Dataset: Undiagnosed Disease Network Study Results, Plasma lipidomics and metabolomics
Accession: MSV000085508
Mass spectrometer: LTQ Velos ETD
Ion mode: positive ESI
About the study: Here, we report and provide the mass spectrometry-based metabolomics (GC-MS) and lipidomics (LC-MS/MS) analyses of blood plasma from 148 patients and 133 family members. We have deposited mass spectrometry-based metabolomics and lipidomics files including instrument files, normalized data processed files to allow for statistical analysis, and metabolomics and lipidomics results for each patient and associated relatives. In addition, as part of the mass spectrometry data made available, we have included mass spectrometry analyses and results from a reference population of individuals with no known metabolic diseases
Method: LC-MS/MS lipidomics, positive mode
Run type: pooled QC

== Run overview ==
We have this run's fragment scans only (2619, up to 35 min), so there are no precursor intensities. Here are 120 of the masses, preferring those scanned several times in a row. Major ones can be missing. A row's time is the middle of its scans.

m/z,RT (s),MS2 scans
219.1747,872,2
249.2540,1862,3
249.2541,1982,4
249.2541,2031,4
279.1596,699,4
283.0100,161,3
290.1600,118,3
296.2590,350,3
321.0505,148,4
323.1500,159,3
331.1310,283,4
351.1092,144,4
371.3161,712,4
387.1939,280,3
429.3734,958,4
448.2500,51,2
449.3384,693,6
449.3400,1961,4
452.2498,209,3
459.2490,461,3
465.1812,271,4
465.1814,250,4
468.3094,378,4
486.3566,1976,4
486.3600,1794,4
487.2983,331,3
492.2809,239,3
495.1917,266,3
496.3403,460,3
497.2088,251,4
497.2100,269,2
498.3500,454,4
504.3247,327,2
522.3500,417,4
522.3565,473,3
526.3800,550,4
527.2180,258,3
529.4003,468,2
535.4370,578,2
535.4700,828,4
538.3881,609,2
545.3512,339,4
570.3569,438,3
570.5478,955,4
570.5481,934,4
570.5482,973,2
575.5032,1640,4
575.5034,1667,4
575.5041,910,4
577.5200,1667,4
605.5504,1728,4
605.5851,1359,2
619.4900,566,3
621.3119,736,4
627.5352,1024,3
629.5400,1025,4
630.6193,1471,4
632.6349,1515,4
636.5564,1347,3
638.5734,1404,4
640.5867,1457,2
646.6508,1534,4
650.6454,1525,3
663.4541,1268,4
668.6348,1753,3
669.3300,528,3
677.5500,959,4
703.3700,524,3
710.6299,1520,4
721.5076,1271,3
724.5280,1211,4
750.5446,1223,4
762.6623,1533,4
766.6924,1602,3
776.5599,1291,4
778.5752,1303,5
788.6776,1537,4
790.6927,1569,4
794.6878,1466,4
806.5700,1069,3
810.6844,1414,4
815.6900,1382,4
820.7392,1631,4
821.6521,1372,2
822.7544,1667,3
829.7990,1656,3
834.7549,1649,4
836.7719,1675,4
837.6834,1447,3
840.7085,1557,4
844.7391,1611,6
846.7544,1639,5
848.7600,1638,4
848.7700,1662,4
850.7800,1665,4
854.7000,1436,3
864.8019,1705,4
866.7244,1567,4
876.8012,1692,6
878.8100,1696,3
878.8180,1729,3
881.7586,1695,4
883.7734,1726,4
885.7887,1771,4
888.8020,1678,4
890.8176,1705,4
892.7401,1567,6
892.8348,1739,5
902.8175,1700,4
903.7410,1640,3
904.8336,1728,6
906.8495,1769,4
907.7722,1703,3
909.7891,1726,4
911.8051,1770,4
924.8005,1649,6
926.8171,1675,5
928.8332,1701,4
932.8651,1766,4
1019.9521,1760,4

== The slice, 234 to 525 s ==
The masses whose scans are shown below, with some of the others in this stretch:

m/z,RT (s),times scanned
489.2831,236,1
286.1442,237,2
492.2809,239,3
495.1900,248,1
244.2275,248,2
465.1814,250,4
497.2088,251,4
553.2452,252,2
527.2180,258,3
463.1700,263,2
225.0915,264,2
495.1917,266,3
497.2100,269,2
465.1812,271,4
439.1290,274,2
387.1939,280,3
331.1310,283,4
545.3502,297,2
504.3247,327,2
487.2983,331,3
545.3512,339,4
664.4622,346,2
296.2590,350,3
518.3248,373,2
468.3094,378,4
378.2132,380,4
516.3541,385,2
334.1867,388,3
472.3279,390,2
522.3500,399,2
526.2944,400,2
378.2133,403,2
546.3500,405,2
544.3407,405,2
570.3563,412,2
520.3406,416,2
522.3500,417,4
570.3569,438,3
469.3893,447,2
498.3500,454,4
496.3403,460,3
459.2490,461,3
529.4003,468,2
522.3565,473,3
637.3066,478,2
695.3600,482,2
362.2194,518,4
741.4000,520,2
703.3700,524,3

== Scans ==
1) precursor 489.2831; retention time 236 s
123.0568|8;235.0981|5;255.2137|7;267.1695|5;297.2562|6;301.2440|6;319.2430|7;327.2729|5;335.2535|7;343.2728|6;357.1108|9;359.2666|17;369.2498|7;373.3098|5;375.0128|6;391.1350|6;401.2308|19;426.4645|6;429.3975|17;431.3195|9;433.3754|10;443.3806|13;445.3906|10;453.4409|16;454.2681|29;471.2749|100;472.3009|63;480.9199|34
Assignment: Ion formula probably C26H42NaO7+.

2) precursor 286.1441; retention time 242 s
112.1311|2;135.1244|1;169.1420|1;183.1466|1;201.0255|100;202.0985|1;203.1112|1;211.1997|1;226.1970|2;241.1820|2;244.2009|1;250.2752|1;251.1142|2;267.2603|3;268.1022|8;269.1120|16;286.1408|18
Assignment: Ion formula probably C17H20NO3+. This scan alone may not settle the call. Much of the strong signal is not assigned to this ion.

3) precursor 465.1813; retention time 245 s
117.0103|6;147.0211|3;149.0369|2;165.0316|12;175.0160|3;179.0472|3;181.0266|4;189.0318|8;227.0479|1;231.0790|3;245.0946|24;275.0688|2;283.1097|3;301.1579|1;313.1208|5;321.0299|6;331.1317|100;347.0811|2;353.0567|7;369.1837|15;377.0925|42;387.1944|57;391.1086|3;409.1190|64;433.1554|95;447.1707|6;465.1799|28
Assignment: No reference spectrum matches. Ranked ion formulas (unconfirmed): C20H35O8P2+, score 0.50. The first would be C20H34O8P2 as [M+H]+. Assuming C20H35O8P2+: assigned ions: 447.1707 C20H33O7P2+, 433.1554 C19H31O7P2+, 409.1190 C16H27O8P2+, 377.0925 C15H23O7P2+, 369.1837 C19H30O5P+, 353.0567 C12H19O8P2+, 321.0299 C11H15O7P2+, 313.1208 C15H22O5P+, 245.0946 C11H18O4P+, 189.0318 C7H10O4P+, 181.0266 C5H10O5P+, 165.0316 C5H10O4P+. Mass differences fit CH4O to 433.1554, C4H8 to 409.1190.

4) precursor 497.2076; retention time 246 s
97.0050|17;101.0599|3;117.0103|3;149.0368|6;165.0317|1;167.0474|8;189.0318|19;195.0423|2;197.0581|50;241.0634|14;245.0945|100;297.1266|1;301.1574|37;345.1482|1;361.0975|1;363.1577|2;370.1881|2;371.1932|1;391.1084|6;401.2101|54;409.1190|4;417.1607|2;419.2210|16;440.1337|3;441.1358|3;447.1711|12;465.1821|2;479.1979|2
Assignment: Ion formula probably C21H39O9P2+. Estimated probability 0.51.
Peak assignments:
- 97.0050 CH6O3P+
- 149.0368 C5H10O3P+
- 167.0474 C5H12O4P+
- 189.0318 C7H10O4P+
- 197.0581 C6H14O5P+
- 241.0634 C11H14O4P+
- 245.0945 C11H18O4P+
- 301.1574 C15H26O4P+
- 401.2101 C20H34O6P+
- 447.1711 C20H33O7P2+

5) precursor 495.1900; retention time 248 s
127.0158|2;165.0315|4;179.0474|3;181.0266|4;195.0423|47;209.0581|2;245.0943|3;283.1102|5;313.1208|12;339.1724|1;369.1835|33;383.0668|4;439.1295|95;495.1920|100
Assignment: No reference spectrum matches. Ranked ion formulas (unconfirmed): C21H37O9P2+, score 0.37. Mass differences fit C4H8 to 439.1295.

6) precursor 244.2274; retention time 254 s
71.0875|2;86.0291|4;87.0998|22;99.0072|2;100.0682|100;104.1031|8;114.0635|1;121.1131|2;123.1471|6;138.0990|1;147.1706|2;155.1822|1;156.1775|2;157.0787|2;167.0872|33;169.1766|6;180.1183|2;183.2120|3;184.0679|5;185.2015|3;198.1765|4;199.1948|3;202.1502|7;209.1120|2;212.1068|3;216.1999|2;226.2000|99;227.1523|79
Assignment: Ion formula probably C14H30NO2+. This scan alone may not settle the call. Much of the strong signal is not assigned to this ion.

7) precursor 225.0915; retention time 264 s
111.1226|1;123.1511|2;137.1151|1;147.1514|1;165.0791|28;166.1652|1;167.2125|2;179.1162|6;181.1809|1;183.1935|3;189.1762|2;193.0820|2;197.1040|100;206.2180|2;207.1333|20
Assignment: The ion is C15H13O2+. This scan alone may not settle the call. Much of the strong signal is not assigned to this ion.

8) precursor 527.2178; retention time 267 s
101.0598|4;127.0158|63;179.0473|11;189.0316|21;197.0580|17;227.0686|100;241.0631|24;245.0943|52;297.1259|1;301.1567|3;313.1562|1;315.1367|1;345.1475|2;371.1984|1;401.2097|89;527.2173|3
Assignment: Likely formula C22H40O10P2 ([M+H]+, ion C22H41O10P2+). Estimated probability 0.81.
Peak assignments:
- 101.0598 C5H9O2+
- 127.0158 C2H8O4P+
- 179.0473 C6H12O4P+
- 189.0316 C7H10O4P+
- 197.0580 C6H14O5P+
- 227.0686 C7H16O6P+
- 241.0631 C11H14O4P+
- 245.0943 C11H18O4P+
- 401.2097 C20H34O6P+
- 527.2173 C22H41O10P2+ precursor
Ranked candidates for C22H40O10P2 [M+H]+:
- COP(=O)(OC)OCC(CO)(CO)COP(=O)(OC)Oc1ccc(C(C)(C)C)cc1C(C)(C)C (in silico) 0.14
- other 0.86

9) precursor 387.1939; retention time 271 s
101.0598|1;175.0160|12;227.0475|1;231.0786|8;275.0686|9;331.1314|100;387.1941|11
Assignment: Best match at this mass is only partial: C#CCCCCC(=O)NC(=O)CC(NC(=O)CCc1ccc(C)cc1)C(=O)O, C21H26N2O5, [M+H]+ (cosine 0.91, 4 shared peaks). Ranked ion formulas (unconfirmed): C19H32O6P+, score 0.42. Mass differences fit C4H8 to 331.1314.

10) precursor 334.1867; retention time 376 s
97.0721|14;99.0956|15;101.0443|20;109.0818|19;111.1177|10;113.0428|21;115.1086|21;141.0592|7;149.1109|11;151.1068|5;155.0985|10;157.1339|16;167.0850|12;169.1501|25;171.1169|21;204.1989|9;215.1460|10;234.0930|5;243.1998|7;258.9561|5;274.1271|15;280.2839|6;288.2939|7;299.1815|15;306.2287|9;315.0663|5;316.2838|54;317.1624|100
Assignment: The ion is C15H28NO7+. This scan alone may not settle the call.

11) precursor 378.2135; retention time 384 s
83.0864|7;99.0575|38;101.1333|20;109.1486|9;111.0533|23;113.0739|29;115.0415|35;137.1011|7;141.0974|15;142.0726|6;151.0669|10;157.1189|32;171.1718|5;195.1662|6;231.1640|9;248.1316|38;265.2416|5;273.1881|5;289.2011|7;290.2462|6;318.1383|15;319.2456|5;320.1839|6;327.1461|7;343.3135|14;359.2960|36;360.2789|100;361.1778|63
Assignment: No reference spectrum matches. Formula: undetermined. Small ions: 101.1333 C7H17+, 83.0864 C6H11+.

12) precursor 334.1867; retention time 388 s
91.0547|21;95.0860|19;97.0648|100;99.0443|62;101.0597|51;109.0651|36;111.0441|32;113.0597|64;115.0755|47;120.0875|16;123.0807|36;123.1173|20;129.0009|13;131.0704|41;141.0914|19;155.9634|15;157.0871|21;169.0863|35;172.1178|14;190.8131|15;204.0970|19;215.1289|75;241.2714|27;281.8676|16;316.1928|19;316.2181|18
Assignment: Likely formula C15H24O7 ([M+NH4]+, ion C15H28NO7+). This scan alone may not settle the call. Estimated probability 0.75.
Peak assignments:
- 91.0547 C7H7+
- 95.0860 C7H11+
- 97.0648 C6H9O+
- 99.0443 C5H7O2+
- 101.0597 C5H9O2+
- 109.0651 C7H9O+
- 111.0441 C6H7O2+
- 113.0597 C6H9O2+
- 115.0755 C6H11O2+
- 123.0807 C8H11O+
- 123.1173 C9H15+
- 131.0704 C6H11O3+
- 141.0914 C8H13O2+
- 157.0871 C8H13O3+
- 169.0863 C9H13O3+
- 215.1289 C11H19O4+

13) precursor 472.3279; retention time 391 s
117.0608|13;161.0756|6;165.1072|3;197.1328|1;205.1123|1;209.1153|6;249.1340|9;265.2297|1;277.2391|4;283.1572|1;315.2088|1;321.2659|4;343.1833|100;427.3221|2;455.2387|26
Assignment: The ion is C25H46NO7+. This scan alone may not settle the call. Much of the strong signal is not assigned to this ion.

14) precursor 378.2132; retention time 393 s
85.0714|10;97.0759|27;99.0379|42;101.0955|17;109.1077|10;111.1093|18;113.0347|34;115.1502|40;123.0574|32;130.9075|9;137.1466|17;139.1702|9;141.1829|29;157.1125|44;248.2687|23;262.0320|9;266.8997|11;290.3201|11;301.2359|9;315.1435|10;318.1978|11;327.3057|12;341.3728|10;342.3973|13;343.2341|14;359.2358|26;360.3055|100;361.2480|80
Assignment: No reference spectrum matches. Formula: undetermined. Small ions: 113.0347 C4H5N2O2+, 97.0759 C5H9N2+.

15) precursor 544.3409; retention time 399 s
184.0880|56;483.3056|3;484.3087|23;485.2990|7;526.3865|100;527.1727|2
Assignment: The ion is C28H51NO7P+. This scan alone may not settle the call. Much of the strong signal is not assigned to this ion.

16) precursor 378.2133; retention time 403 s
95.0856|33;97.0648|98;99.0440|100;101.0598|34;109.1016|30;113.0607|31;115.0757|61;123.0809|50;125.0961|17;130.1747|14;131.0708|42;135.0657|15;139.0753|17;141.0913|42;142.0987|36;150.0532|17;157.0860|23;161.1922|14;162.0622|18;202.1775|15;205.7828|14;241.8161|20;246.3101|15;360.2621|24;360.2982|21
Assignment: Ion formula probably C17H32NO8+. The call may need more than this one scan. Estimated probability 0.57.
Peak assignments:
- 95.0856 C7H11+
- 97.0648 C6H9O+
- 99.0440 C5H7O2+
- 101.0598 C5H9O2+
- 109.1016 C8H13+
- 113.0607 C6H9O2+
- 115.0757 C6H11O2+
- 123.0809 C8H11O+
- 125.0961 C8H13O+
- 131.0708 C6H11O3+
- 135.0657 C5H11O4+
- 139.0753 C8H11O2+
- 141.0913 C8H13O2+
- 157.0860 C8H13O3+

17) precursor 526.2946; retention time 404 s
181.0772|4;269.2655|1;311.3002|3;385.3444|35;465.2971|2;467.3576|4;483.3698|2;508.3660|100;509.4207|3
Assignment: Ion formula probably C30H36N7O2+. This scan alone may not settle the call. Much of the strong signal is not assigned to this ion.

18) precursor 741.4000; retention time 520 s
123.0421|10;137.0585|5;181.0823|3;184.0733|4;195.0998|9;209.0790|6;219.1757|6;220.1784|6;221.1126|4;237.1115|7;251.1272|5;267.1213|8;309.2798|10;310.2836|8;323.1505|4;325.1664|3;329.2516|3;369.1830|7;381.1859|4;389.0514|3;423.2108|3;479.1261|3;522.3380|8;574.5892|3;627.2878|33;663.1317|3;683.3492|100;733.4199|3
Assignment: Formula C39H49FN10O4 ([M+H]+), rings plus double bonds: 20. No structure assigned.
Peak assignments:
- 309.2798 C20H37O2+
- 310.2836 C11H33FN9+
- 683.3492 C37H44FN8O4+

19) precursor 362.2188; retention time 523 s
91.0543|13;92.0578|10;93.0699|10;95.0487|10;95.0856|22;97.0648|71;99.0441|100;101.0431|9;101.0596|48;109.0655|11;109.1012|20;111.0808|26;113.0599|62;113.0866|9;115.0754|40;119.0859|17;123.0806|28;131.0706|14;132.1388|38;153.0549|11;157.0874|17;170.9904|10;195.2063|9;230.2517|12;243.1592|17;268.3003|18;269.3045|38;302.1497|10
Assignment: The ion is C17H32NO7+. Estimated probability 0.97.
Peak assignments:
- 91.0543 C7H7+
- 93.0699 C7H9+
- 95.0487 C6H7O+
- 95.0856 C7H11+
- 97.0648 C6H9O+
- 99.0441 C5H7O2+
- 101.0596 C5H9O2+
- 109.0655 C7H9O+
- 109.1012 C8H13+
- 111.0808 C7H11O+
- 113.0599 C6H9O2+
- 115.0754 C6H11O2+
- 119.0859 C9H11+
- 123.0806 C8H11O+
- 131.0706 C6H11O3+
- 153.0549 C8H9O3+
- 243.1592 C13H23O4+

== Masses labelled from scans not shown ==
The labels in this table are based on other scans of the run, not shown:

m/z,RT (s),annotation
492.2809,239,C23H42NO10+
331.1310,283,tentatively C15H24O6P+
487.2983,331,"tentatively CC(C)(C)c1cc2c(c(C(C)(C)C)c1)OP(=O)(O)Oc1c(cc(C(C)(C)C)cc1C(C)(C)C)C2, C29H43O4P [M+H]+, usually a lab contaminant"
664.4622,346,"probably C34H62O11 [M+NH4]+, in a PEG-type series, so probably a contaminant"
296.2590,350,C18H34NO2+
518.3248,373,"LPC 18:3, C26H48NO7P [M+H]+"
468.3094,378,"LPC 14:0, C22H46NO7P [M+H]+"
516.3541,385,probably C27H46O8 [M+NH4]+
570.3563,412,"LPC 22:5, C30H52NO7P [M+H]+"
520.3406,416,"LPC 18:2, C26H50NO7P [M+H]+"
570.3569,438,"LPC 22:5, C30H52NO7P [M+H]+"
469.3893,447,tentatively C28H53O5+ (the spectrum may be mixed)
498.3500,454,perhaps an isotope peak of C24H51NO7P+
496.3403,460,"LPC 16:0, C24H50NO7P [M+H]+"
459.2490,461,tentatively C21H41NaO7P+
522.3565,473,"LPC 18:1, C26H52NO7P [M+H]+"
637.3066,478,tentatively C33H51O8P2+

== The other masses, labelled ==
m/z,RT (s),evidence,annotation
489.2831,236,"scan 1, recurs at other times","tentatively C26H42NaO7+ (perhaps background, or a peak's tail)"
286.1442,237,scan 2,tentatively C17H20NO3+ (the spectrum may be mixed)
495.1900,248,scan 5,unlabelled
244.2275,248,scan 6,tentatively C14H30NO2+ (the spectrum may be mixed)
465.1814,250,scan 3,unlabelled
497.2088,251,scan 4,tentatively C21H39O9P2+
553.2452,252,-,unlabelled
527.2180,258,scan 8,probably C22H40O10P2 [M+H]+
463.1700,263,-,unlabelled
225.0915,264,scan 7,probably C15H13O2+ (the spectrum may be mixed)
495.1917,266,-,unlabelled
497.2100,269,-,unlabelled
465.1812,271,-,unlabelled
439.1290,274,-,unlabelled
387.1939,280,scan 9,unlabelled
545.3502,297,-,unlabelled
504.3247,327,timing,"probably [M+NH4]+ of the molecule that gives 487.2983 (C29H43O4P), usually a lab contaminant"
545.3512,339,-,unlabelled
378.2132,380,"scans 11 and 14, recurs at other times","unlabelled (perhaps background, or a peak's tail)"
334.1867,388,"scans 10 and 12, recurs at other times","probably C15H24O7 [M+NH4]+ (perhaps background, or a peak's tail)"
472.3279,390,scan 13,probably C25H46NO7+ (the spectrum may be mixed)
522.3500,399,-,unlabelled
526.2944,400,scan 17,tentatively C30H36N7O2+ (the spectrum may be mixed)
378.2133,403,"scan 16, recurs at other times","tentatively C17H32NO8+ (perhaps background, or a peak's tail)"
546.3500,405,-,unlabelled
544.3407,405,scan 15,probably C28H51NO7P+ (the spectrum may be mixed)
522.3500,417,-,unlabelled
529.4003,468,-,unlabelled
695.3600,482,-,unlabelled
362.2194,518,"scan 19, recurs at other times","C17H32NO7+ (perhaps background, or a peak's tail)"
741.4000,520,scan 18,probably C39H49FN10O4 [M+H]+
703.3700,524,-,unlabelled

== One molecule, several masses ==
- At 331 s, 2 masses probably come from one molecule, tentatively CC(C)(C)c1cc2c(c(C(C)(C)C)c1)OP(=O)(O)Oc1c(cc(C(C)(C)C)cc1C(C)(C)C)C2 (C29H43O4P), usually a lab contaminant: 487.2983 [M+H]+ and 504.3247 [M+NH4]+.